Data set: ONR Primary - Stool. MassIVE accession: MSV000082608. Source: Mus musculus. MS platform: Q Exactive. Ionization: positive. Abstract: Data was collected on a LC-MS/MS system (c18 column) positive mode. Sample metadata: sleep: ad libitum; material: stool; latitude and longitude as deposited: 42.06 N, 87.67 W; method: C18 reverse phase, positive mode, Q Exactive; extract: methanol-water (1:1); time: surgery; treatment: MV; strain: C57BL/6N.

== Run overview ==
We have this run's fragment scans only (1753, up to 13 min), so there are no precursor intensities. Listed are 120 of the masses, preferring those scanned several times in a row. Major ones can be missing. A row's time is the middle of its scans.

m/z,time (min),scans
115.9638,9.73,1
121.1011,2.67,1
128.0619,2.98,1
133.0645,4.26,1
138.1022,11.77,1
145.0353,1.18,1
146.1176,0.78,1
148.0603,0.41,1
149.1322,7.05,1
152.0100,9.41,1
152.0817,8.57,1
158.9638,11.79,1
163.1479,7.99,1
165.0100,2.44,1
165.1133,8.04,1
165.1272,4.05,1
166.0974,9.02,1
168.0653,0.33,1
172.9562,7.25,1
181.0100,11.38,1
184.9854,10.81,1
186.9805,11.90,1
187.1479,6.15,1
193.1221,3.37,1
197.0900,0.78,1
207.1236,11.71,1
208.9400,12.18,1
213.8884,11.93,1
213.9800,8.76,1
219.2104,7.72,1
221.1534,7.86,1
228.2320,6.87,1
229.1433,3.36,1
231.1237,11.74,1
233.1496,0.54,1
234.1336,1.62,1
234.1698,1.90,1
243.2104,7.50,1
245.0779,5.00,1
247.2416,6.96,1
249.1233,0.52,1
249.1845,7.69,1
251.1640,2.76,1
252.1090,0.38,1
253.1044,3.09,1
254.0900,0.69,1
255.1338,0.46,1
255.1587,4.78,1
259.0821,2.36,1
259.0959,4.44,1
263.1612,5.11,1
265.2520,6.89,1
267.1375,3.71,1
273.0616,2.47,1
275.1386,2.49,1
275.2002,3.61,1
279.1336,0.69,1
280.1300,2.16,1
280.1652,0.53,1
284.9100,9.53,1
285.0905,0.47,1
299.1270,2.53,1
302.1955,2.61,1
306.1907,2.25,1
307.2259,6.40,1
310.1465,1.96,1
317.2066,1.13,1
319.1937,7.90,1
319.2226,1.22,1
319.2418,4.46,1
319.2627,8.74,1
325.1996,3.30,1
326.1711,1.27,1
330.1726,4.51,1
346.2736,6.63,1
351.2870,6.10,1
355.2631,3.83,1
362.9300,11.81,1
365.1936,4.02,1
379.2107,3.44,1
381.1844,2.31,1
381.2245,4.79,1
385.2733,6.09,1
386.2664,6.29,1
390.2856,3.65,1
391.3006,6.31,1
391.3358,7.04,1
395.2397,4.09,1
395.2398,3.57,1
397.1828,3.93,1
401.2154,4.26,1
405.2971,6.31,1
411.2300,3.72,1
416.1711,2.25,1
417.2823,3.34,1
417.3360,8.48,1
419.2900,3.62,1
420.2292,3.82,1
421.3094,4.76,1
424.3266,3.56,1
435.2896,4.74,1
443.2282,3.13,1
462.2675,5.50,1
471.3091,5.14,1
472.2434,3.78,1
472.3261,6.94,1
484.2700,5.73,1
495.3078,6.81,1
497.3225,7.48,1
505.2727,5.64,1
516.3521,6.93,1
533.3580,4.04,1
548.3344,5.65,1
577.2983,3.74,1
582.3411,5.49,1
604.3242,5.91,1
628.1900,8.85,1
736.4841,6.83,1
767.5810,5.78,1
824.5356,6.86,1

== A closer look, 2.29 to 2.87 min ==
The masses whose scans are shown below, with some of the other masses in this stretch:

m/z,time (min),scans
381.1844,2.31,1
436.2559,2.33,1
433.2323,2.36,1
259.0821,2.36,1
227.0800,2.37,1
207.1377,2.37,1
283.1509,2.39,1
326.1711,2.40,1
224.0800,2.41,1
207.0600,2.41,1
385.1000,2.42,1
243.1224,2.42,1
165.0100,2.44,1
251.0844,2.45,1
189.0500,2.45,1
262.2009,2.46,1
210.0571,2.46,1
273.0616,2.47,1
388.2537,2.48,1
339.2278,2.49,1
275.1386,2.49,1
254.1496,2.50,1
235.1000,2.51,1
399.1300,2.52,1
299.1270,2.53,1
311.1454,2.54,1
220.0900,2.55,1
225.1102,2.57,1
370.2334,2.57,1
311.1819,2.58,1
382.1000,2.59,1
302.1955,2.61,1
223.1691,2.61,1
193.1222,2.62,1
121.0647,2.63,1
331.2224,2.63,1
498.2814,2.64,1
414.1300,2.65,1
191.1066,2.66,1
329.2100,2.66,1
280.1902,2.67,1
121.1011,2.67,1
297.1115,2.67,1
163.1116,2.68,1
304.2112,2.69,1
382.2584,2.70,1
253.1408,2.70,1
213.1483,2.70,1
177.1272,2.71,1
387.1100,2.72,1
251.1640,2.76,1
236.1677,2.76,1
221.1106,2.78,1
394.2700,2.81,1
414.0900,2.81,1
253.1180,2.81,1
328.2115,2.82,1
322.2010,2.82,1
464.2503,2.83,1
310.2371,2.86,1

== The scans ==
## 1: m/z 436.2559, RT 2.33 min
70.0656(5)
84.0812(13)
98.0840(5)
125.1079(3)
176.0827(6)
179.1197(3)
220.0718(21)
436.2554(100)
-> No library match. No formula scored well. By mass alone: 84.0812 C5H10N+, 70.0656 C4H8N+. Often a marker: 84.0812 (lysine or pipecolate immonium), 70.0656 (proline immonium); isomers are possible.

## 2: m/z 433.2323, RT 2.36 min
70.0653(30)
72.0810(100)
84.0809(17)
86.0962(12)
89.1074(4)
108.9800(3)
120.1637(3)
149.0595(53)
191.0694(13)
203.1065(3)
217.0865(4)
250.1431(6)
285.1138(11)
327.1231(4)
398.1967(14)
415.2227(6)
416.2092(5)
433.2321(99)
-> Ion formula C23H33N2O6+; adduct and structure open.
Peaks: m/z 433.2321 C23H33N2O6+ precursor | m/z 415.2227 C23H31N2O5+ loss of H2O | m/z 398.1967 C23H28NO5+ loss of H2O + NH3 | m/z 285.1138 C20H15NO+• | m/z 250.1431 C14H20NO3+ | m/z 191.0694 C11H11O3+ | m/z 149.0595 C9H9O2+ | m/z 86.0962 C5H12N+ | m/z 84.0809 C5H10N+ | m/z 72.0810 C4H10N+ | m/z 70.0653 C4H8N+

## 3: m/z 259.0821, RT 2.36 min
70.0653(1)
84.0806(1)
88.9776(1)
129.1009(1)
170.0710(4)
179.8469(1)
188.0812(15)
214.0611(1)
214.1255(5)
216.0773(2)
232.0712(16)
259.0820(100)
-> C12H11N4O3+; most likely C12H10N4O3 as [M+H]+. No structure assigned. Class: Pteridines and derivatives.
Peaks: m/z 259.0820 C12H11N4O3+ precursor | m/z 232.0712 C11H10N3O3+ loss of HCN | m/z 216.0773 C11H10N3O2+ loss of HNCO | m/z 214.0611 C11H8N3O2+ loss of CH3NO | m/z 188.0812 C10H10N3O+ loss of C2HNO2 | m/z 170.0710 C10H8N3+ loss of C2H3NO3
Ranked candidates for C12H10N4O3 [M+H]+: 8-methoxy-7-methyl-1H-benzo[g]pteridine-2,4-dione, COc1cc2nc3[nH]c(=O)[nH]c(=O)c3nc2cc1C 9% | 11-hydroxylumichrome, Cc1cc2nc3[nH]c(=O)[nH]c(=O)c3nc2cc1CO 7% | something else 84%

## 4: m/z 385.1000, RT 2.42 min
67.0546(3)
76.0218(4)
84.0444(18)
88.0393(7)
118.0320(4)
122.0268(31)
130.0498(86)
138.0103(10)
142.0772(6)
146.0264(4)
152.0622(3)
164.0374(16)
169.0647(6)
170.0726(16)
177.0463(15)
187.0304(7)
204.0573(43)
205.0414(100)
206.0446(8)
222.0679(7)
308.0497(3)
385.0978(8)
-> Tentative composition C17H22ClN2O4S+.
Peaks: m/z 385.0978 C17H22ClN2O4S+ precursor | m/z 222.0679 C12H13ClNO+ | m/z 205.0414 C12H10ClO+ | m/z 204.0573 C12H11ClN+ | m/z 177.0463 C11H10Cl+ | m/z 170.0726 C9H13ClN+ | m/z 164.0374 C5H10NO3S+ | m/z 146.0264 C5H8NO2S+ | m/z 138.0103 C7H5ClN+ | m/z 130.0498 C5H8NO3+ | m/z 122.0268 C3H8NO2S+ | m/z 118.0320 C4H8NOS+ | m/z 88.0393 C3H6NO2+ | m/z 84.0444 C4H6NO+ | m/z 76.0218 C2H6NS+

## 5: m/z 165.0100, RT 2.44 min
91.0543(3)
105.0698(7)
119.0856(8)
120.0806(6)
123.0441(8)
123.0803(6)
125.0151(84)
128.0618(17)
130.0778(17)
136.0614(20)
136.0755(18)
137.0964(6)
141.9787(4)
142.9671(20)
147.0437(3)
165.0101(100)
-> Tentative composition C9H6ClO+.

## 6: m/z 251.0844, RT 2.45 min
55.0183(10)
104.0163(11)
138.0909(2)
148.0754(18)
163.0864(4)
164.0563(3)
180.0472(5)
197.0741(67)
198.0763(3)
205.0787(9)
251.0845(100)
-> C12H15N2O2S+; most likely C12H14N2O2S as [M+H]+. No structure assigned.
Peaks: m/z 251.0845 C12H15N2O2S+ precursor | m/z 205.0787 C11H13N2S+ loss of CH2O2 | m/z 197.0741 C9H13N2OS+ loss of C3H2O | m/z 180.0472 C9H10NOS+ loss of C3H5NO | m/z 163.0864 C9H11N2O+ loss of C3H4OS | m/z 148.0754 C9H10NO+ | m/z 104.0163 C3H6NOS+ | m/z 55.0183 C3H3O+

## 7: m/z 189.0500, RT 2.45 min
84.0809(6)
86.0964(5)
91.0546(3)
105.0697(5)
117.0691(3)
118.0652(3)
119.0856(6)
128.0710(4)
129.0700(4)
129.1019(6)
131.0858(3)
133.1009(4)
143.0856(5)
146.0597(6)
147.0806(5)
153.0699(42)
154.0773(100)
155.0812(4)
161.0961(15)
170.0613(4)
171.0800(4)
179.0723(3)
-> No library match. No formula scored well.

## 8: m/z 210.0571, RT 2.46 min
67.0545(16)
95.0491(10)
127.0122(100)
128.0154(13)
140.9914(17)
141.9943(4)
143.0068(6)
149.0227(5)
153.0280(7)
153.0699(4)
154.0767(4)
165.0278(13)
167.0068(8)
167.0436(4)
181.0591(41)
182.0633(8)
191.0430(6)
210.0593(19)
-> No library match. No formula scored well. By mass alone: 95.0491 C6H7O+, 67.0545 C5H7+.

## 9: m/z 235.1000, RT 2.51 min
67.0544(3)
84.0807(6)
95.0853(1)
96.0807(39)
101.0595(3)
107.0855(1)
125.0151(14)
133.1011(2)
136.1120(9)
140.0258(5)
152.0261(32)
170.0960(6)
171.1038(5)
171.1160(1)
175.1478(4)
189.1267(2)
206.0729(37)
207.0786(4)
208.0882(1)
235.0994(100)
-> C13H16ClN2+; most likely C13H15ClN2 as [M+H]+. No structure assigned.
Peaks: m/z 235.0994 C13H16ClN2+ precursor | m/z 206.0729 C12H13ClN+ loss of CH3N | m/z 171.1038 C12H13N+• | m/z 170.0960 C12H12N+ loss of CH4ClN | m/z 152.0261 C8H7ClN+ loss of C5H9N | m/z 140.0258 C7H7ClN+ loss of C6H9N | m/z 136.1120 C9H14N+ loss of C4H2ClN | m/z 125.0151 C7H6Cl+ | m/z 96.0807 C6H10N+ | m/z 84.0807 C5H10N+ | m/z 67.0544 C5H7+

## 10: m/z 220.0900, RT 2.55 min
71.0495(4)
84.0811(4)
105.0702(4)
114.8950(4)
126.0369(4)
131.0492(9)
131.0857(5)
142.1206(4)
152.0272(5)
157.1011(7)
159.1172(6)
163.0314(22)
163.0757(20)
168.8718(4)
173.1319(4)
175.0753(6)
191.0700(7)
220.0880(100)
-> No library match. No formula scored well. Precursor loses C5H8 to 152.0272. By mass alone: 159.1172 C12H15+, 157.1011 C12H13+, 131.0857 C10H11+, 105.0702 C8H9+.

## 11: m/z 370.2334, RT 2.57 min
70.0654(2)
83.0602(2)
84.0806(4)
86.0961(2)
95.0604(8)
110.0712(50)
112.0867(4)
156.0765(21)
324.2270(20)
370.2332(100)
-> Tentative composition C18H32N3O5+. Class: Carboxylic acids and derivatives.
Peaks: m/z 370.2332 C18H32N3O5+ precursor | m/z 324.2270 C17H30N3O3+ loss of CH2O2 | m/z 156.0765 C6H10N3O2+ | m/z 112.0867 C5H10N3+ | m/z 110.0712 C5H8N3+ | m/z 95.0604 C5H7N2+ | m/z 84.0806 C5H10N+ | m/z 83.0602 C4H7N2+ | m/z 70.0654 C4H8N+

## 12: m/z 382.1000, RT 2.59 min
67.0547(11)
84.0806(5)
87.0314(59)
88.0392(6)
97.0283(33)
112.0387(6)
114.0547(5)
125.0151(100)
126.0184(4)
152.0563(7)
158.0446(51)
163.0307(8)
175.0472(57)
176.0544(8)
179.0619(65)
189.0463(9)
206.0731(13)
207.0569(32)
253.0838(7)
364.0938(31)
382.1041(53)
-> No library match. Candidate ion formulas, none certain: C12H21N3O9P+ 0.66. The first would be C12H20N3O9P as [M+H]+. Assuming C12H21N3O9P+: fragment formulas: 253.0838 C9H18O6P+, 176.0544 C6H10NO5+, 175.0472 C2H12N2O5P+, 158.0446 C6H8NO4+, 114.0547 C5H8NO2+, 112.0387 C5H6NO2+, 97.0283 C5H5O2+, 88.0392 C3H6NO2+, 84.0806 C5H10N+, 67.0547 C5H7+.

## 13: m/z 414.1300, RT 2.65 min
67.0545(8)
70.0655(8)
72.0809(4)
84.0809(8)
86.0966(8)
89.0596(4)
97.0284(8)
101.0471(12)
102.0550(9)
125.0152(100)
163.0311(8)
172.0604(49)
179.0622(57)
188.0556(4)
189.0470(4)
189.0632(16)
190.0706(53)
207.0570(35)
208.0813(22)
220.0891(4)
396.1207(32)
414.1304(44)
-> C19H25ClNO7+; most likely C19H24ClNO7 as [M+H]+. No structure assigned.
Peaks: m/z 414.1304 C19H25ClNO7+ precursor | m/z 396.1207 C19H23ClNO6+ loss of H2O | m/z 220.0891 C13H15ClN+ | m/z 208.0813 C7H14NO6+ | m/z 207.0570 C12H12ClO+ | m/z 190.0706 C7H12NO5+ | m/z 189.0470 C12H10Cl+ | m/z 179.0622 C11H12Cl+ | m/z 172.0604 C7H10NO4+ | m/z 163.0311 C10H8Cl+ | m/z 125.0152 C7H6Cl+ | m/z 102.0550 C4H8NO2+ | m/z 97.0284 C5H5O2+ | m/z 86.0966 C5H12N+ | m/z 84.0809 C5H10N+ | m/z 70.0655 C4H8N+ | m/z 67.0545 C5H7+

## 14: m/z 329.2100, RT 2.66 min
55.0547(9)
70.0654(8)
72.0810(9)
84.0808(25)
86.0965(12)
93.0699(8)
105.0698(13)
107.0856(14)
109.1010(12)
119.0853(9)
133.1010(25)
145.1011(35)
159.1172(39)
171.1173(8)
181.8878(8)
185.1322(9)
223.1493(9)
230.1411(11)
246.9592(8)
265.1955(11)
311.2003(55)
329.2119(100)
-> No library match. No formula scored well. Precursor loses H2O to 311.2003. By mass alone: 171.1173 C13H15+, 159.1172 C12H15+, 145.1011 C11H13+, 133.1010 C10H13+, 119.0853 C9H11+, 109.1010 C8H13+, 107.0856 C8H11+, 105.0698 C8H9+, 93.0699 C7H9+, 86.0965 C5H12N+, 84.0808 C5H10N+, 72.0810 C4H10N+, 70.0654 C4H8N+, 55.0547 C4H7+. Often a marker: 86.0965 (leucine or isoleucine immonium), 84.0808 (lysine or pipecolate immonium); isomers are possible.

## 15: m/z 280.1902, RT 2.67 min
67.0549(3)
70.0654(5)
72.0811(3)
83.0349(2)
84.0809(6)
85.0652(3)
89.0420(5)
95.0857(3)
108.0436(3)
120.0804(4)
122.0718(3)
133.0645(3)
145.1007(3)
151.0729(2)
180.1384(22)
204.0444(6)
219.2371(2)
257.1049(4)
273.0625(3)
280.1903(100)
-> C16H26NO3+; most likely C16H25NO3 as [M+H]+. No structure assigned.
Peaks: m/z 280.1903 C16H26NO3+ precursor | m/z 180.1384 C11H18NO+ | m/z 145.1007 C11H13+ | m/z 133.0645 C9H9O+ | m/z 122.0718 C8H10O+• | m/z 120.0804 C8H10N+ | m/z 108.0436 C6H6NO+ | m/z 95.0857 C7H11+ | m/z 85.0652 C5H9O+ | m/z 84.0809 C5H10N+ | m/z 72.0811 C4H10N+ | m/z 70.0654 C4H8N+ | m/z 67.0549 C5H7+

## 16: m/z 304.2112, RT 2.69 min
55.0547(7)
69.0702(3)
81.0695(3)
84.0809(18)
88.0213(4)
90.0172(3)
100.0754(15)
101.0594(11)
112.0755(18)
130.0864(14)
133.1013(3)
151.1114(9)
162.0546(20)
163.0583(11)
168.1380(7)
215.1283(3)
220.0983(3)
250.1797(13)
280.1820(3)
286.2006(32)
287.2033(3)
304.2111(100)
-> C15H30NO5+; most likely C15H29NO5 as [M+H]+. No structure assigned.
Peaks: m/z 304.2111 C15H30NO5+ precursor | m/z 286.2006 C15H28NO4+ loss of H2O | m/z 250.1797 C15H24NO2+ loss of 3 H2O | m/z 215.1283 C11H19O4+ loss of C4H11NO | m/z 168.1380 C10H18NO+ | m/z 151.1114 C10H15O+ | m/z 133.1013 C10H13+ | m/z 130.0864 C6H12NO2+ | m/z 112.0755 C6H10NO+ | m/z 101.0594 C5H9O2+ | m/z 100.0754 C5H10NO+ | m/z 84.0809 C5H10N+ | m/z 81.0695 C6H9+ | m/z 69.0702 C5H9+ | m/z 55.0547 C4H7+

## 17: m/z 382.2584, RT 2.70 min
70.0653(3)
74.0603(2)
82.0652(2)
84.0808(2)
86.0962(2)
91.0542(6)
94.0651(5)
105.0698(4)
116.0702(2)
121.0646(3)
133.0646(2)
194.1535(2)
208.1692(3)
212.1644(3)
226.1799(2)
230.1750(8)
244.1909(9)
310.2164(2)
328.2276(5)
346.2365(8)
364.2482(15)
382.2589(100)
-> C21H36NO5+; most likely C21H35NO5 as [M+H]+. No structure assigned.
Peaks: m/z 382.2589 C21H36NO5+ precursor | m/z 364.2482 C21H34NO4+ loss of H2O | m/z 346.2365 C21H32NO3+ loss of 2 H2O | m/z 328.2276 C21H30NO2+ loss of 3 H2O | m/z 310.2164 C21H28NO+ | m/z 244.1909 C13H26NO3+ | m/z 230.1750 C12H24NO3+ | m/z 226.1799 C13H24NO2+ | m/z 212.1644 C12H22NO2+ | m/z 208.1692 C13H22NO+ | m/z 194.1535 C12H20NO+ | m/z 133.0646 C9H9O+ | m/z 121.0646 C8H9O+ | m/z 116.0702 C5H10NO2+ | m/z 105.0698 C8H9+ | m/z 94.0651 C6H8N+ | m/z 91.0542 C7H7+ | m/z 86.0962 C5H12N+ | m/z 84.0808 C5H10N+ | m/z 82.0652 C5H8N+ | m/z 74.0603 C3H8NO+ | m/z 70.0653 C4H8N+

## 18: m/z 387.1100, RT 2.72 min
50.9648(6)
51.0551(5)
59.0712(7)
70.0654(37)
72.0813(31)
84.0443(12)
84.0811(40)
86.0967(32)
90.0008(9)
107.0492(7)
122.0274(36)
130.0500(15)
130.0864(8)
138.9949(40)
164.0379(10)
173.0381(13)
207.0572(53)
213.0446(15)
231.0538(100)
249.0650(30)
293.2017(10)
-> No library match. No formula scored well. By mass alone: 130.0864 C6H12NO2+, 130.0500 C5H8NO3+, 107.0492 C7H7O+, 86.0967 C5H12N+, 84.0811 C5H10N+, 84.0443 C4H6NO+, 72.0813 C4H10N+, 70.0654 C4H8N+. Often a marker: 86.0967 (leucine or isoleucine immonium), 84.0811 (lysine or pipecolate immonium), 70.0654 (proline immonium); isomers are possible.

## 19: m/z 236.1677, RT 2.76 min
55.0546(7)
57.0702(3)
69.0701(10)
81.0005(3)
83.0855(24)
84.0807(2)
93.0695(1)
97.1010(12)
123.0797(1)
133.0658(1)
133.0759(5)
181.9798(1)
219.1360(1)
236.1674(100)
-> Ion formula C11H26NO2S+; adduct and structure open.
Peaks: m/z 236.1674 C11H26NO2S+ precursor | m/z 123.0797 C8H11O+ | m/z 97.1010 C7H13+ | m/z 93.0695 C7H9+ | m/z 84.0807 C5H10N+ | m/z 83.0855 C6H11+ | m/z 81.0005 CH5O2S+ | m/z 69.0701 C5H9+ | m/z 57.0702 C4H9+ | m/z 55.0546 C4H7+

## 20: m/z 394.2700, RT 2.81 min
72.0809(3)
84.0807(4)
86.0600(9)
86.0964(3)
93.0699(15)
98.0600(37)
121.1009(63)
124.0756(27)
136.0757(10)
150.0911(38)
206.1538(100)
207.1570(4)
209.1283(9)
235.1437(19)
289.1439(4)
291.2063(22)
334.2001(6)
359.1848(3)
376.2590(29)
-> Tentative composition C21H36N3O4+.
Peaks: m/z 376.2590 C21H34N3O3+ loss of H2O | m/z 334.2001 C19H28NO4+ loss of C2H8N2 | m/z 291.2063 C17H27N2O2+ | m/z 235.1437 C13H19N2O2+ | m/z 209.1283 C11H17N2O2+ | m/z 206.1538 C13H20NO+ | m/z 150.0911 C9H12NO+ | m/z 136.0757 C8H10NO+ | m/z 124.0756 C7H10NO+ | m/z 121.1009 C9H13+ | m/z 98.0600 C5H8NO+ | m/z 93.0699 C7H9+ | m/z 86.0600 C4H8NO+ | m/z 84.0807 C5H10N+

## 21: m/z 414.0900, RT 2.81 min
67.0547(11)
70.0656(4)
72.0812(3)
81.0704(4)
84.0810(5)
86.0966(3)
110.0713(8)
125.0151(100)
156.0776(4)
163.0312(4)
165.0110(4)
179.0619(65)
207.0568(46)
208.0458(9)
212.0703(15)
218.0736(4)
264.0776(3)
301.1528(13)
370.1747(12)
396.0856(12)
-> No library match. Candidate ion formulas, none certain: C12H21N3O11P+ 0.18. By mass alone: 110.0713 C5H8N3+, 84.0810 C5H10N+, 67.0547 C5H7+.

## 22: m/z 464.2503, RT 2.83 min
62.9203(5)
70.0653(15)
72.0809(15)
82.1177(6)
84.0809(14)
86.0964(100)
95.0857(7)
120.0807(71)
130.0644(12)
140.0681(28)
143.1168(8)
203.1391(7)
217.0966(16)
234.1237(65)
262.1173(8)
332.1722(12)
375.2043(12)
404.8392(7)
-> C22H34N5O6+; most likely C22H33N5O6 as [M+H]+. No structure assigned. Class: Polypeptides.
Peaks: m/z 332.1722 C16H22N5O3+ | m/z 262.1173 C13H16N3O3+ | m/z 234.1237 C12H16N3O2+ | m/z 217.0966 C12H13N2O2+ | m/z 203.1391 C9H19N2O3+ | m/z 130.0644 C9H8N+ | m/z 120.0807 C8H10N+ | m/z 95.0857 C7H11+ | m/z 86.0964 C5H12N+ | m/z 84.0809 C5H10N+ | m/z 72.0809 C4H10N+ | m/z 70.0653 C4H8N+
Ranked candidates for C22H33N5O6 [M+H]+: CC(C)CC(NC(=O)C(Cc1ccccc1)NC(=O)C(N)CC(N)=O)C(=O)NC(C)C(=O)O (in silico) 12% | CCC(C)C(NC(=O)C(Cc1ccccc1)NC(=O)C(N)CC(N)=O)C(=O)NC(C)C(=O)O (in silico) 6% | something else 82%

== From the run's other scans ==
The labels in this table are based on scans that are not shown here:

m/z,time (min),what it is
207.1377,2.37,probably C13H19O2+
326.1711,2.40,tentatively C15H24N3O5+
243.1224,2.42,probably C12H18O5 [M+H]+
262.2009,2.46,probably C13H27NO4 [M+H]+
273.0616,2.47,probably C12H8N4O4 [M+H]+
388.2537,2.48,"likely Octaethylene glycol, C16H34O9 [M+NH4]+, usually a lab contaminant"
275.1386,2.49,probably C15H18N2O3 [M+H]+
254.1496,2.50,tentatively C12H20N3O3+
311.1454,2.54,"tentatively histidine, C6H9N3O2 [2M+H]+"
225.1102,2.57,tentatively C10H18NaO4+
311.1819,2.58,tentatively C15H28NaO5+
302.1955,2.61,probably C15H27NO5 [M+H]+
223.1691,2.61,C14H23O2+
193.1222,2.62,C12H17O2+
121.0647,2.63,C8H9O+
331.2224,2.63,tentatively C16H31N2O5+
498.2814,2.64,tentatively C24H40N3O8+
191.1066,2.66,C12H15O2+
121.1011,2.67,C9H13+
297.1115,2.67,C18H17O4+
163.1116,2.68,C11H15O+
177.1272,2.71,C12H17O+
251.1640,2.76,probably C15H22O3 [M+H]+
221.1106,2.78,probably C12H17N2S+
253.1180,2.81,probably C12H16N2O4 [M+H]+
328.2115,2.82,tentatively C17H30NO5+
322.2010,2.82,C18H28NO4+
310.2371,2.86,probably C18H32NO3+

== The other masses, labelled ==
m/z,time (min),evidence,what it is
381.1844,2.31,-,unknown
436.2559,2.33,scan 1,unknown
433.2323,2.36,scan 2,C23H33N2O6+
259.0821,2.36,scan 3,probably C12H10N4O3 [M+H]+
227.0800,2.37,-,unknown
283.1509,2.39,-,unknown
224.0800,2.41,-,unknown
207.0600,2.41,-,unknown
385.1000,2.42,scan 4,tentatively C17H22ClN2O4S+
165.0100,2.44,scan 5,tentatively C9H6ClO+
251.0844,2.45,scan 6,probably C12H14N2O2S [M+H]+
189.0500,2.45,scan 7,unknown
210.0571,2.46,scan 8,unknown
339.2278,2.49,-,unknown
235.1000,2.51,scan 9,probably C13H15ClN2 [M+H]+
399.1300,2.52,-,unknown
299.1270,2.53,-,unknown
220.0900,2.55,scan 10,unknown
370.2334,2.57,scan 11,tentatively C18H32N3O5+
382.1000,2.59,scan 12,unknown
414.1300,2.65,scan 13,probably C19H24ClNO7 [M+H]+
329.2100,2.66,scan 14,unknown
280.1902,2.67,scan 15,probably C16H25NO3 [M+H]+
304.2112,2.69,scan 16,probably C15H29NO5 [M+H]+
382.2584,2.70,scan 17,probably C21H35NO5 [M+H]+
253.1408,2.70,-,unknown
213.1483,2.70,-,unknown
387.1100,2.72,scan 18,unknown
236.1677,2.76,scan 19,C11H26NO2S+
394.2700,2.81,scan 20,tentatively C21H36N3O4+
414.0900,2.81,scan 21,unknown
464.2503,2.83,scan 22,probably C22H33N5O6 [M+H]+